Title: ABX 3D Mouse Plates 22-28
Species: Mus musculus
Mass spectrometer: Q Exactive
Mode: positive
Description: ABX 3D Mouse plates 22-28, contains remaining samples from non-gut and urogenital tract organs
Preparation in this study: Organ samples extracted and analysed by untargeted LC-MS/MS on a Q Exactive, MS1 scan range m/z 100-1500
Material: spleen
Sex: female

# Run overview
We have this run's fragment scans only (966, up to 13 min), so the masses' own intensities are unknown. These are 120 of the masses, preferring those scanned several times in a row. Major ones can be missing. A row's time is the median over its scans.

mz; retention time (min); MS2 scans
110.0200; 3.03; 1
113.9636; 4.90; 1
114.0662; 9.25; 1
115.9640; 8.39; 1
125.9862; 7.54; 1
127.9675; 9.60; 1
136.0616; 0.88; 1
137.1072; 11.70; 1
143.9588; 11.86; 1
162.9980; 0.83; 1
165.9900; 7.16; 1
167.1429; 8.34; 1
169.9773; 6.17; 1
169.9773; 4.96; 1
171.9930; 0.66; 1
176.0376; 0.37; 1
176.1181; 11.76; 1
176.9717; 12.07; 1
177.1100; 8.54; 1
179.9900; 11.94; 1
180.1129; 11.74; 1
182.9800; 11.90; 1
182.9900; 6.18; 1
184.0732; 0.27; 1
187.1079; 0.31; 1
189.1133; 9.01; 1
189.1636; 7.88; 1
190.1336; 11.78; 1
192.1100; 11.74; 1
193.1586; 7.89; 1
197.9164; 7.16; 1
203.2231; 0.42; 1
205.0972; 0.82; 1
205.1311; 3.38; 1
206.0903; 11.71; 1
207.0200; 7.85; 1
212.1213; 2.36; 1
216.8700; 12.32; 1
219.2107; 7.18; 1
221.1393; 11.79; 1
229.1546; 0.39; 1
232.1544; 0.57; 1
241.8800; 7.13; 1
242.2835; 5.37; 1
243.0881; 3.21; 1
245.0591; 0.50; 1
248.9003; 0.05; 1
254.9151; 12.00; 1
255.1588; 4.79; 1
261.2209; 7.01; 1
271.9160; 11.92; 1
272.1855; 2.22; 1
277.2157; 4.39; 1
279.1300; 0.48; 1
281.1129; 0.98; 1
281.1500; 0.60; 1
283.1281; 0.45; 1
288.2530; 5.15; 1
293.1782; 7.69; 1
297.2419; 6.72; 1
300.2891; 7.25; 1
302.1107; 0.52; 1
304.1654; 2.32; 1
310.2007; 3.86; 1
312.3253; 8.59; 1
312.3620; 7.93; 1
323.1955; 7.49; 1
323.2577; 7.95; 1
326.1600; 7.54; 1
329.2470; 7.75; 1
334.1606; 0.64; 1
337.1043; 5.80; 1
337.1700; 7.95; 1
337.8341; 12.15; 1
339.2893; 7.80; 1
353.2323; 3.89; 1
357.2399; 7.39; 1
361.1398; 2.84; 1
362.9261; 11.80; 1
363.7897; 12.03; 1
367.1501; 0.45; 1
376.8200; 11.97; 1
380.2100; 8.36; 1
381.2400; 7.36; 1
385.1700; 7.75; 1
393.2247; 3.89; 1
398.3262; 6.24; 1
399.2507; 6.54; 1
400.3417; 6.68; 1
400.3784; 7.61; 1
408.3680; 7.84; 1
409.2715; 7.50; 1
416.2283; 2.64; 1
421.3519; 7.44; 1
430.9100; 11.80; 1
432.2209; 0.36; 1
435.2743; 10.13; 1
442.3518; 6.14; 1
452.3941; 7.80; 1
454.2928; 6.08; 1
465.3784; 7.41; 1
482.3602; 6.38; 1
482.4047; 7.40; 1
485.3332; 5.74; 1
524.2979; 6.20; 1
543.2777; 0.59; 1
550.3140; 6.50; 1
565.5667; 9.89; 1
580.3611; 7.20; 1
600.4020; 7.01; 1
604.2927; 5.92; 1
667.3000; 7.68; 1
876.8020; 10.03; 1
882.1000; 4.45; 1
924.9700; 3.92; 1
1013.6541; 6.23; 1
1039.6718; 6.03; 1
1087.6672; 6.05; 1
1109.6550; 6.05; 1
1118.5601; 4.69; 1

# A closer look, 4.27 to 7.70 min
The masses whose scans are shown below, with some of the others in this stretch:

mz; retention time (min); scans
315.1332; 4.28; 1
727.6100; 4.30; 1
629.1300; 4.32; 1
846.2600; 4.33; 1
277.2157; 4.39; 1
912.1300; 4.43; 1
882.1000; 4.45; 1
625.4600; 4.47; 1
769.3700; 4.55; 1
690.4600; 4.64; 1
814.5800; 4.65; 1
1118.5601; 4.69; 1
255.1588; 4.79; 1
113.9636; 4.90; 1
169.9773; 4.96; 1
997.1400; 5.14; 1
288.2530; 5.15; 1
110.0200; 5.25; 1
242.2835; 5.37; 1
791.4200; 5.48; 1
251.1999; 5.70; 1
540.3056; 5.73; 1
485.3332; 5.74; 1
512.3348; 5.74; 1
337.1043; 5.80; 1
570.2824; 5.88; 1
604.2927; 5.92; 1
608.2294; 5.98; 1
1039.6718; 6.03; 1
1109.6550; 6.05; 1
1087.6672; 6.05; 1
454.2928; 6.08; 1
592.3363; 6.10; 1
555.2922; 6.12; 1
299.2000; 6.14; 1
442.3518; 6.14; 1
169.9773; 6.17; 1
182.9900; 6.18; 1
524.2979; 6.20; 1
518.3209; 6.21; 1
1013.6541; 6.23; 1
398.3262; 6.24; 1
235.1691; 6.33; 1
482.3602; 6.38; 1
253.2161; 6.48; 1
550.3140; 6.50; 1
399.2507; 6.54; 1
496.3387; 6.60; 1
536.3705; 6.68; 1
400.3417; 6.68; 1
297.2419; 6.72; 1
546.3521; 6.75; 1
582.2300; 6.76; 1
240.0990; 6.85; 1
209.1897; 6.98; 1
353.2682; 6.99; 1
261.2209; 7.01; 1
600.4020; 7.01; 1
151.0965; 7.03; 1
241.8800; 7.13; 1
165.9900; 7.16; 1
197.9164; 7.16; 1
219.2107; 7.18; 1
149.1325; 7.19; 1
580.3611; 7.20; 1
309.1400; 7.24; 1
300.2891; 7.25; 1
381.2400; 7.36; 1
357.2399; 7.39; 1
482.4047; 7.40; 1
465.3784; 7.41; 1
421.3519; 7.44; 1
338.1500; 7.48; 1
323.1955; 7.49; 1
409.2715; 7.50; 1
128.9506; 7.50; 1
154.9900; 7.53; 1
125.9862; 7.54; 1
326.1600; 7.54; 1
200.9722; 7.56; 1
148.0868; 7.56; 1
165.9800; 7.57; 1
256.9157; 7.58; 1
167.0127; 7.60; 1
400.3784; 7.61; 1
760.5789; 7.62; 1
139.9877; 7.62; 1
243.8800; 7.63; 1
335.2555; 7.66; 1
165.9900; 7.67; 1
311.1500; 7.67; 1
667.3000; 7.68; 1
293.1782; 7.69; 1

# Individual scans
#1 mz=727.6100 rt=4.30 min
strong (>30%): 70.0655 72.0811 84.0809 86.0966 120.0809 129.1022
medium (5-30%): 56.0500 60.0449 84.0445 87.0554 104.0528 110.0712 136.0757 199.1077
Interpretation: Small ions: 136.0757 C8H10NO+, 129.1022 C6H13N2O+, 120.0809 C8H10N+, 110.0712 C5H8N3+, 87.0554 C3H7N2O+, 86.0966 C5H12N+, 84.0809 C5H10N+, 84.0445 C4H6NO+, 72.0811 C4H10N+, 70.0655 C4H8N+, 60.0449 C2H6NO+, 56.0500 C3H6N+. Often a marker: 136.0757 (tyrosine immonium), 120.0809 (phenylalanine immonium), 110.0712 (histidine immonium); isomers are possible.

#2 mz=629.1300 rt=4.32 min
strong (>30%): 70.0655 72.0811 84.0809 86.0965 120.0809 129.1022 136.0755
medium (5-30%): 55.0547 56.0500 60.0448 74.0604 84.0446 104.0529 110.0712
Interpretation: Small ions: 136.0755 C8H10NO+, 129.1022 C6H13N2O+, 120.0809 C8H10N+, 110.0712 C5H8N3+, 86.0965 C5H12N+, 84.0809 C5H10N+, 84.0446 C4H6NO+, 74.0604 C3H8NO+, 72.0811 C4H10N+, 70.0655 C4H8N+, 60.0448 C2H6NO+, 56.0500 C3H6N+, 55.0547 C4H7+. Often a marker: 136.0755 (tyrosine immonium), 120.0809 (phenylalanine immonium), 110.0712 (histidine immonium); isomers are possible.

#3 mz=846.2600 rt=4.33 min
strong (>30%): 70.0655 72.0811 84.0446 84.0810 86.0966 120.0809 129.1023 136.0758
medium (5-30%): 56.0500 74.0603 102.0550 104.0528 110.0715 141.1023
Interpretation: Small ions: 141.1023 C7H13N2O+, 136.0758 C8H10NO+, 129.1023 C6H13N2O+, 120.0809 C8H10N+, 110.0715 C5H8N3+, 102.0550 C4H8NO2+, 86.0966 C5H12N+, 84.0810 C5H10N+, 84.0446 C4H6NO+, 74.0603 C3H8NO+, 72.0811 C4H10N+, 70.0655 C4H8N+, 56.0500 C3H6N+. Often a marker: 136.0758 (tyrosine immonium), 120.0809 (phenylalanine immonium), 110.0715 (histidine immonium); isomers are possible.

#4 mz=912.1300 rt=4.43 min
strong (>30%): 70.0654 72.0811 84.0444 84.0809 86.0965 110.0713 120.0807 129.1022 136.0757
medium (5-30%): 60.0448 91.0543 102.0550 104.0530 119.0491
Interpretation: Small ions: 136.0757 C8H10NO+, 129.1022 C6H13N2O+, 120.0807 C8H10N+, 110.0713 C5H8N3+, 102.0550 C4H8NO2+, 91.0543 C7H7+, 86.0965 C5H12N+, 84.0809 C5H10N+, 84.0444 C4H6NO+, 72.0811 C4H10N+, 70.0654 C4H8N+, 60.0448 C2H6NO+. Often a marker: 136.0757 (tyrosine immonium), 120.0807 (phenylalanine immonium), 110.0713 (histidine immonium); isomers are possible.

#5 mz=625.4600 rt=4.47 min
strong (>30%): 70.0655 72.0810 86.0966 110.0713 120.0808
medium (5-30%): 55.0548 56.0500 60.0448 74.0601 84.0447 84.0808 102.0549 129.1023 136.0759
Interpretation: Small ions: 136.0759 C8H10NO+, 129.1023 C6H13N2O+, 120.0808 C8H10N+, 110.0713 C5H8N3+, 102.0549 C4H8NO2+, 86.0966 C5H12N+, 84.0808 C5H10N+, 84.0447 C4H6NO+, 74.0601 C3H8NO+, 72.0810 C4H10N+, 70.0655 C4H8N+, 60.0448 C2H6NO+, 56.0500 C3H6N+, 55.0548 C4H7+. Often a marker: 136.0759 (tyrosine immonium), 120.0808 (phenylalanine immonium), 110.0713 (histidine immonium); isomers are possible.

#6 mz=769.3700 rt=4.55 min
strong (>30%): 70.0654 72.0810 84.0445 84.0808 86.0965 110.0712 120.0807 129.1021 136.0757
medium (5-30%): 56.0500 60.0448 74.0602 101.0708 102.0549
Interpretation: Small ions: 136.0757 C8H10NO+, 129.1021 C6H13N2O+, 120.0807 C8H10N+, 110.0712 C5H8N3+, 102.0549 C4H8NO2+, 101.0708 C4H9N2O+, 86.0965 C5H12N+, 84.0808 C5H10N+, 84.0445 C4H6NO+, 74.0602 C3H8NO+, 72.0810 C4H10N+, 70.0654 C4H8N+, 60.0448 C2H6NO+, 56.0500 C3H6N+. Often a marker: 136.0757 (tyrosine immonium), 120.0807 (phenylalanine immonium), 110.0712 (histidine immonium); isomers are possible.

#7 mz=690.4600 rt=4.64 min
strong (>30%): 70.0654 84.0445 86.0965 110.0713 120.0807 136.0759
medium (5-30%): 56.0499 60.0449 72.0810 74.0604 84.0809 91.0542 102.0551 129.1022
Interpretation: Small ions: 136.0759 C8H10NO+, 129.1022 C6H13N2O+, 120.0807 C8H10N+, 110.0713 C5H8N3+, 102.0551 C4H8NO2+, 91.0542 C7H7+, 86.0965 C5H12N+, 84.0809 C5H10N+, 84.0445 C4H6NO+, 74.0604 C3H8NO+, 72.0810 C4H10N+, 70.0654 C4H8N+, 60.0449 C2H6NO+, 56.0499 C3H6N+. Often a marker: 136.0759 (tyrosine immonium), 120.0807 (phenylalanine immonium), 110.0713 (histidine immonium); isomers are possible.

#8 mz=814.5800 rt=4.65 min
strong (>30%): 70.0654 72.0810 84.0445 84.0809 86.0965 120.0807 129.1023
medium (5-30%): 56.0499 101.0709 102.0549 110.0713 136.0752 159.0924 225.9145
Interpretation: Small ions: 159.0924 C10H11N2+, 129.1023 C6H13N2O+, 120.0807 C8H10N+, 110.0713 C5H8N3+, 102.0549 C4H8NO2+, 101.0709 C4H9N2O+, 86.0965 C5H12N+, 84.0809 C5H10N+, 84.0445 C4H6NO+, 72.0810 C4H10N+, 70.0654 C4H8N+, 56.0499 C3H6N+. Often a marker: 120.0807 (phenylalanine immonium), 110.0713 (histidine immonium), 86.0965 (leucine or isoleucine immonium); isomers are possible.

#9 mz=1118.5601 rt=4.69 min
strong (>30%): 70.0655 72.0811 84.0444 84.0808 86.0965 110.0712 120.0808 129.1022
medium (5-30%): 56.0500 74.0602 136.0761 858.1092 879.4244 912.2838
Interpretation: Small ions: 136.0761 C8H10NO+, 129.1022 C6H13N2O+, 120.0808 C8H10N+, 110.0712 C5H8N3+, 86.0965 C5H12N+, 84.0808 C5H10N+, 84.0444 C4H6NO+, 74.0602 C3H8NO+, 72.0811 C4H10N+, 70.0655 C4H8N+, 56.0500 C3H6N+. Often a marker: 136.0761 (tyrosine immonium), 120.0808 (phenylalanine immonium), 110.0712 (histidine immonium); isomers are possible.

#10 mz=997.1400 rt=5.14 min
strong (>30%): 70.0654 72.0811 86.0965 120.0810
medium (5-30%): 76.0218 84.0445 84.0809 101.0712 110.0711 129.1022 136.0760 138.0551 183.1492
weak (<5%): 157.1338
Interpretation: Small ions: 138.0551 C7H8NO2+, 136.0760 C8H10NO+, 129.1022 C6H13N2O+, 120.0810 C8H10N+, 110.0711 C5H8N3+, 101.0712 C4H9N2O+, 86.0965 C5H12N+, 84.0809 C5H10N+, 84.0445 C4H6NO+, 72.0811 C4H10N+, 70.0654 C4H8N+. Often a marker: 136.0760 (tyrosine immonium), 120.0810 (phenylalanine immonium), 110.0711 (histidine immonium); isomers are possible.

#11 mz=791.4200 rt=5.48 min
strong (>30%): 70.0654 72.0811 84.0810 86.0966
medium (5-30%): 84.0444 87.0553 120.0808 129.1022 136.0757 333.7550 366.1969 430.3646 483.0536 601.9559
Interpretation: Small ions: 136.0757 C8H10NO+, 129.1022 C6H13N2O+, 120.0808 C8H10N+, 87.0553 C3H7N2O+, 86.0966 C5H12N+, 84.0810 C5H10N+, 84.0444 C4H6NO+, 72.0811 C4H10N+, 70.0654 C4H8N+. Often a marker: 86.0966 (leucine or isoleucine immonium), 84.0810 (lysine or pipecolate immonium), 70.0654 (proline immonium); isomers are possible.

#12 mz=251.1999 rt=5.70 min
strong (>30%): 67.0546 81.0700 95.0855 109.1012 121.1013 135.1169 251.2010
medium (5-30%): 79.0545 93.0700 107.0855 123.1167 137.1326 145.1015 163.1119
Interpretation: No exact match. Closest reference: FA 17:2;O ([M+H-H2O]+ 265.2162), shifted by -14.0157 (-CH2). 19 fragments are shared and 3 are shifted. Ion formula C16H27O2+. The link is tentative.
Peak assignments: 251.2010 = C16H27O2+ (precursor); 163.1119 = C11H15O+ (C5H12O lost); 137.1326 = C10H17+ (C6H10O2 lost); 135.1169 = C10H15+ (C6H12O2 lost); 123.1167 = C9H15+ (C7H12O2 lost); 121.1013 = C9H13+ (C7H14O2 lost); 109.1012 = C8H13+ (C8H14O2 lost); 107.0855 = C8H11+ (C8H16O2 lost); 95.0855 = C7H11+ (C9H16O2 lost); 93.0700 = C7H9+ (C9H18O2 lost); 81.0700 = C6H9+ (C10H18O2 lost); 79.0545 = C6H7+ (C10H20O2 lost); 67.0546 = C5H7+ (C11H20O2 lost)

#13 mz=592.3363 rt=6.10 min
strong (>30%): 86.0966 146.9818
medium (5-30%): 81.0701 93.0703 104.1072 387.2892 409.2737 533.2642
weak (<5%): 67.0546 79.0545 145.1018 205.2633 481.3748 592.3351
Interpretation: Probably LPC 22:5, C30H52NO7P, as [M+Na]+.
Peak assignments: 592.3351 = C30H52NNaO7P+ (precursor); 533.2642 = C27H43NaO7P+ (C3H9N lost); 409.2737 = C27H37O3+; 387.2892 = C25H39O3+; 146.9818 = C2H5NaO4P+; 104.1072 = C5H14NO+; 93.0703 = C7H9+; 86.0966 = C5H12N+; 81.0701 = C6H9+; 79.0545 = C6H7+; 67.0546 = C5H7+

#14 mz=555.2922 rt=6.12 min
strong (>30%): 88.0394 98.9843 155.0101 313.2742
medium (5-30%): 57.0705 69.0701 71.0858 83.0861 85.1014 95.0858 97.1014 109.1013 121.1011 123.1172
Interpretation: Best ion formula, uncertain: C25H48O11P+. Class: Glycerophospholipids. This scan alone may not settle the call.
Peak assignments: 313.2742 = C19H37O3+; 155.0101 = C3H8O5P+; 123.1172 = C9H15+; 121.1011 = C9H13+; 109.1013 = C8H13+; 98.9843 = H4O4P+; 97.1014 = C7H13+; 95.0858 = C7H11+; 85.1014 = C6H13+; 83.0861 = C6H11+; 71.0858 = C5H11+; 69.0701 = C5H9+; 57.0705 = C4H9+

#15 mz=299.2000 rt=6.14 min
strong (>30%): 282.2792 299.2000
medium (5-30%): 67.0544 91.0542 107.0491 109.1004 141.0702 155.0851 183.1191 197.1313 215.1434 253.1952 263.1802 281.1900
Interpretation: The ion is C20H27O2+. Some main peaks are unassigned, so the spectrum may be mixed.

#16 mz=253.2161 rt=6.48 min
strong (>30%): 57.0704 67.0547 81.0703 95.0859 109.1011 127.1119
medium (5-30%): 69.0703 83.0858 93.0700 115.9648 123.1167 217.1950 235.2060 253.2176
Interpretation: The ion is C16H29O2+. Class: Fatty Acyls.
Peak assignments: 253.2176 = C16H29O2+ (precursor); 235.2060 = C16H27O+ (H2O lost); 217.1950 = C16H25+ (2 H2O lost); 127.1119 = C8H15O+ (C8H14O lost); 123.1167 = C9H15+ (C7H14O2 lost); 109.1011 = C8H13+ (C8H16O2 lost); 95.0859 = C7H11+ (C9H18O2 lost); 93.0700 = C7H9+ (C9H20O2 lost); 83.0858 = C6H11+ (C10H18O2 lost); 81.0703 = C6H9+ (C10H20O2 lost); 69.0703 = C5H9+ (C11H20O2 lost); 67.0547 = C5H7+ (C11H22O2 lost); 57.0704 = C4H9+ (C12H20O2 lost)

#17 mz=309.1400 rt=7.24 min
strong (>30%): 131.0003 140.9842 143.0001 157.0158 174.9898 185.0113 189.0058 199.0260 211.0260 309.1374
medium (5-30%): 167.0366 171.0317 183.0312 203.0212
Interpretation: Probably not a sample metabolite as such: nickel adduct ion, NiC13H31O2S+.

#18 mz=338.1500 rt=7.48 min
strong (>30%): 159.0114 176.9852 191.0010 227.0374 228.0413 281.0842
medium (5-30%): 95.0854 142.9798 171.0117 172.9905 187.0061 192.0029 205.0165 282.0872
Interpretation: Small ions: 95.0854 C7H11+.

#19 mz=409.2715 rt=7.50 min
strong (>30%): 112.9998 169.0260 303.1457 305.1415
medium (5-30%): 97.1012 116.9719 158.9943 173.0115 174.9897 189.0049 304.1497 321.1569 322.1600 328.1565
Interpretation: Best ion formula, uncertain: C20H42O6P+. This scan alone may not settle the call. Some main peaks are unassigned, so the spectrum may be mixed.

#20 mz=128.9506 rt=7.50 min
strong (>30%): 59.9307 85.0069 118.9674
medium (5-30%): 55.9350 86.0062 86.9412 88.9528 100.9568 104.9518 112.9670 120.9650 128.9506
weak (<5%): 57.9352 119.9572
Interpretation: Reads as inorganic or metal-containing ion.

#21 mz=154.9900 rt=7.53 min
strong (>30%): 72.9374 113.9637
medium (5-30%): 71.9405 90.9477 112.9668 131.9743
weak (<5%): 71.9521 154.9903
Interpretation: Reads as inorganic or metal-containing ion.

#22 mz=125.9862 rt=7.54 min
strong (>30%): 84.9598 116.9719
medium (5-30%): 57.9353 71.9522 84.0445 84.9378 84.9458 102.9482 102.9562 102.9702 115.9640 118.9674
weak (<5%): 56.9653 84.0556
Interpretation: Reads as inorganic or metal-containing ion.

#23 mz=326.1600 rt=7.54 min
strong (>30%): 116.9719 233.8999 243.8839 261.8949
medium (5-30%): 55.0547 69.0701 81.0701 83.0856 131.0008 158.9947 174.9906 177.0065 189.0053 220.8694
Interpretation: Small ions: 83.0856 C6H11+, 81.0701 C6H9+, 69.0701 C5H9+, 55.0547 C4H7+.

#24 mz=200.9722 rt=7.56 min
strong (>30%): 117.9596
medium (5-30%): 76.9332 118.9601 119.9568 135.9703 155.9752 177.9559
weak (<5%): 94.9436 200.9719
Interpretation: Reads as inorganic or metal-containing ion.

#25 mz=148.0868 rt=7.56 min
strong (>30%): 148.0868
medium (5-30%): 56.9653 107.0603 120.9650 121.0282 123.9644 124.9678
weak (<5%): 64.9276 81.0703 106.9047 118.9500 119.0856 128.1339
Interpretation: Best ion formula, uncertain: C8H10N3+.

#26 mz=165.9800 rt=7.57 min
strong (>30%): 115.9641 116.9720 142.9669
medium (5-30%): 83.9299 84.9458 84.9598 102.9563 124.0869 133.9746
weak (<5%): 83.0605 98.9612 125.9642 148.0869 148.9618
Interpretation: Reads as inorganic or metal-containing ion.

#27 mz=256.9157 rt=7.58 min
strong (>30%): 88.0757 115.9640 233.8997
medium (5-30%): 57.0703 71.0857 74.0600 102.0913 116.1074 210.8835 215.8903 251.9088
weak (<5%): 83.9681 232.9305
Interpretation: Reads as inorganic or metal-containing ion.

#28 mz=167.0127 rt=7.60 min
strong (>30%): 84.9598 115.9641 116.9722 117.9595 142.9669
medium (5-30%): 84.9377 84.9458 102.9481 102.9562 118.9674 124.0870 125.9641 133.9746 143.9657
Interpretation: Reads as inorganic or metal-containing ion.

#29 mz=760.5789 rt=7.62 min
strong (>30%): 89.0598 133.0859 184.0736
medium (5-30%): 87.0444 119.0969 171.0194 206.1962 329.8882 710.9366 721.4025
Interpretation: Small ions: 133.0859 C6H13O3+, 89.0598 C4H9O2+, 87.0444 C4H7O2+. Often a marker: 133.0859 (polyethylene glycol unit), 89.0598 (polyethylene glycol unit); isomers are possible.

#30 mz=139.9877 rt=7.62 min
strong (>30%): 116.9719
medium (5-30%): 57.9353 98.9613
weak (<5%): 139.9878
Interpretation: Reads as inorganic or metal-containing ion.

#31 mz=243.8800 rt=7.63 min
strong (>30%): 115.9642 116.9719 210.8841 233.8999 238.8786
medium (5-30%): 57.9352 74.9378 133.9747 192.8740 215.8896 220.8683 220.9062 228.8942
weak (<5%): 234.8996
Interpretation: Reads as inorganic or metal-containing ion.

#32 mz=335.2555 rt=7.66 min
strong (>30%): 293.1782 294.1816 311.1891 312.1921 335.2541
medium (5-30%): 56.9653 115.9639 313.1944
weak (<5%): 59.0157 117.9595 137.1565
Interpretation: The ion is C19H36NaO3+. This ion alone may not settle the call. Some main peaks are unassigned, so the spectrum may be mixed.

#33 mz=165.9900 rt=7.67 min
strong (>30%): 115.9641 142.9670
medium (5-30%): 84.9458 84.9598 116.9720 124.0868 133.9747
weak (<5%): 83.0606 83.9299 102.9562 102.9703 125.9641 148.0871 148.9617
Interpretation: Reads as inorganic or metal-containing ion.

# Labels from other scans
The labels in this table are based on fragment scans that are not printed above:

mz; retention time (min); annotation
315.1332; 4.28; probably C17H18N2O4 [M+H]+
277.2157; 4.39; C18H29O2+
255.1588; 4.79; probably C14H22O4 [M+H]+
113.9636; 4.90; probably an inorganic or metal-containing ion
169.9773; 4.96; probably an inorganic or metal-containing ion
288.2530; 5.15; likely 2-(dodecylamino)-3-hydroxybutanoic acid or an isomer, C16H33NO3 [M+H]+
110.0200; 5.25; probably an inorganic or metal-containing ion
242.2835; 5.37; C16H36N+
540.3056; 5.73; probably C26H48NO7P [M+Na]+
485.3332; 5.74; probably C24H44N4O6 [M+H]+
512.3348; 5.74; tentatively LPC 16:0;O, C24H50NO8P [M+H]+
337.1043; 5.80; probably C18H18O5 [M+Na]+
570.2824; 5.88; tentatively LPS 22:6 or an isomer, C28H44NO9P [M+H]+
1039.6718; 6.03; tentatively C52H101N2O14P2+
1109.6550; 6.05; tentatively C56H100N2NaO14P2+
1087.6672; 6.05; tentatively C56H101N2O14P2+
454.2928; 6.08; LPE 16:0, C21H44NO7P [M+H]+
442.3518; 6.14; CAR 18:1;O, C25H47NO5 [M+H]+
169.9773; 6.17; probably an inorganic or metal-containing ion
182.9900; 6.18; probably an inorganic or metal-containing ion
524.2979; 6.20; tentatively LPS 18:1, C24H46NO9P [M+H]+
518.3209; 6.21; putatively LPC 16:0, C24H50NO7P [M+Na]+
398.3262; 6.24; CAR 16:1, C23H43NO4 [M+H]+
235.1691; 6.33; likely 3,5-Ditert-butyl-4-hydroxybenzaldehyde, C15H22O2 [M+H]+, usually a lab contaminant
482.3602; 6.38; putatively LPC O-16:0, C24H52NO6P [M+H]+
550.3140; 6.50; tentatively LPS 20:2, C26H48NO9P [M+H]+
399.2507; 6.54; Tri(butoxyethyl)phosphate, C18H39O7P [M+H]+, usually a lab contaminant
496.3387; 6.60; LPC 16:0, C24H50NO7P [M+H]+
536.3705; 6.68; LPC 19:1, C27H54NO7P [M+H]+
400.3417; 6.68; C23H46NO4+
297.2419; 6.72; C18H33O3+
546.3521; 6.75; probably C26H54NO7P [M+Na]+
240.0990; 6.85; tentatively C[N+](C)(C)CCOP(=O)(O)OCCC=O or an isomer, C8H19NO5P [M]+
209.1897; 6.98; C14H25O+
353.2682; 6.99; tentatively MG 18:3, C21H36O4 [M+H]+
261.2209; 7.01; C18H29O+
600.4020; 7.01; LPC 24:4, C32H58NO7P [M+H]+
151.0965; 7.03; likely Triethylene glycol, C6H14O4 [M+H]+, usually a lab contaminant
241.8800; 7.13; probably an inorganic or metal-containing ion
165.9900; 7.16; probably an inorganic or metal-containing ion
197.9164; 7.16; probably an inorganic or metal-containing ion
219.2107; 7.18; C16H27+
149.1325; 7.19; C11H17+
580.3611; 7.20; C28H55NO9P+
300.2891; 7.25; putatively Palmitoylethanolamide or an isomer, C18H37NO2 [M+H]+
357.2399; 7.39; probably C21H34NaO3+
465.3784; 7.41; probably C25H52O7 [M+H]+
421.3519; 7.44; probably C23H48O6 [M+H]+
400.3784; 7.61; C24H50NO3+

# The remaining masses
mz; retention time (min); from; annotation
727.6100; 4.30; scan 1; unlabelled
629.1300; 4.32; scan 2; unlabelled
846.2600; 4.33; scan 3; unlabelled
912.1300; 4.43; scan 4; unlabelled
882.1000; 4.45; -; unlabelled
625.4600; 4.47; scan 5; unlabelled
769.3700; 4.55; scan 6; unlabelled
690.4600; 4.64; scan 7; unlabelled
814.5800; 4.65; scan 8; unlabelled
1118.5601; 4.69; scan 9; unlabelled
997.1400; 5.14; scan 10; unlabelled
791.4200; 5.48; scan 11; unlabelled
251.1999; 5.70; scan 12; C16H27O2+
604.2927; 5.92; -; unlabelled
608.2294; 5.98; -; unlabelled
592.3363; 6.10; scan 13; likely LPC 22:5, C30H52NO7P [M+Na]+
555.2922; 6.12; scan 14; tentatively C25H48O11P+
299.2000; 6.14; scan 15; probably C20H27O2+ (the spectrum may be mixed)
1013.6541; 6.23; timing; probably [2M+Na]+ of the molecule that gives 518.3209 (putatively LPC 16:0)
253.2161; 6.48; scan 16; C16H29O2+
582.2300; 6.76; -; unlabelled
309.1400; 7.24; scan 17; probably a nickel adduct ion
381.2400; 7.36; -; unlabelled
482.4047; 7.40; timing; probably [M+NH4]+ of the molecule that gives 465.3784 (C25H52O7)
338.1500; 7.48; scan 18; unlabelled
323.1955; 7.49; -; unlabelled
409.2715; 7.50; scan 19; tentatively C20H42O6P+ (the spectrum may be mixed)
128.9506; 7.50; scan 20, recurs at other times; probably an inorganic or metal-containing ion (perhaps background, or a peak's tail)
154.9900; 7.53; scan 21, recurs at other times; probably an inorganic or metal-containing ion (perhaps background, or a peak's tail)
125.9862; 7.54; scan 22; probably an inorganic or metal-containing ion
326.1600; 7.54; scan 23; unlabelled
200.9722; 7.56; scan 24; probably an inorganic or metal-containing ion
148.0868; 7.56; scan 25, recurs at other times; tentatively C8H10N3+ (perhaps background, or a peak's tail)
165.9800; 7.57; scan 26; probably an inorganic or metal-containing ion
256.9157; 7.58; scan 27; probably an inorganic or metal-containing ion
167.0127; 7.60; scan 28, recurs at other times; probably an inorganic or metal-containing ion (perhaps background, or a peak's tail)
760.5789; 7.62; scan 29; unlabelled
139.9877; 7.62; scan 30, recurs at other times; probably an inorganic or metal-containing ion (perhaps background, or a peak's tail)
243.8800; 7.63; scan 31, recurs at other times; probably an inorganic or metal-containing ion (perhaps background, or a peak's tail)
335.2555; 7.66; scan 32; probably C19H36NaO3+ (the spectrum may be mixed)
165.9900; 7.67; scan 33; probably an inorganic or metal-containing ion
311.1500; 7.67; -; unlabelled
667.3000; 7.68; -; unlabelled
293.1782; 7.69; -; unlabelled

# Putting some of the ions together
- At 6.21 min, 2 masses probably come from one molecule, putatively LPC 16:0 (C24H50NO7P): 518.3209 [M+Na]+ and 1013.6541 [2M+Na]+.
- At 7.41 min, 2 masses probably come from one molecule, C25H52O7: 465.3784 [M+H]+ and 482.4047 [M+NH4]+.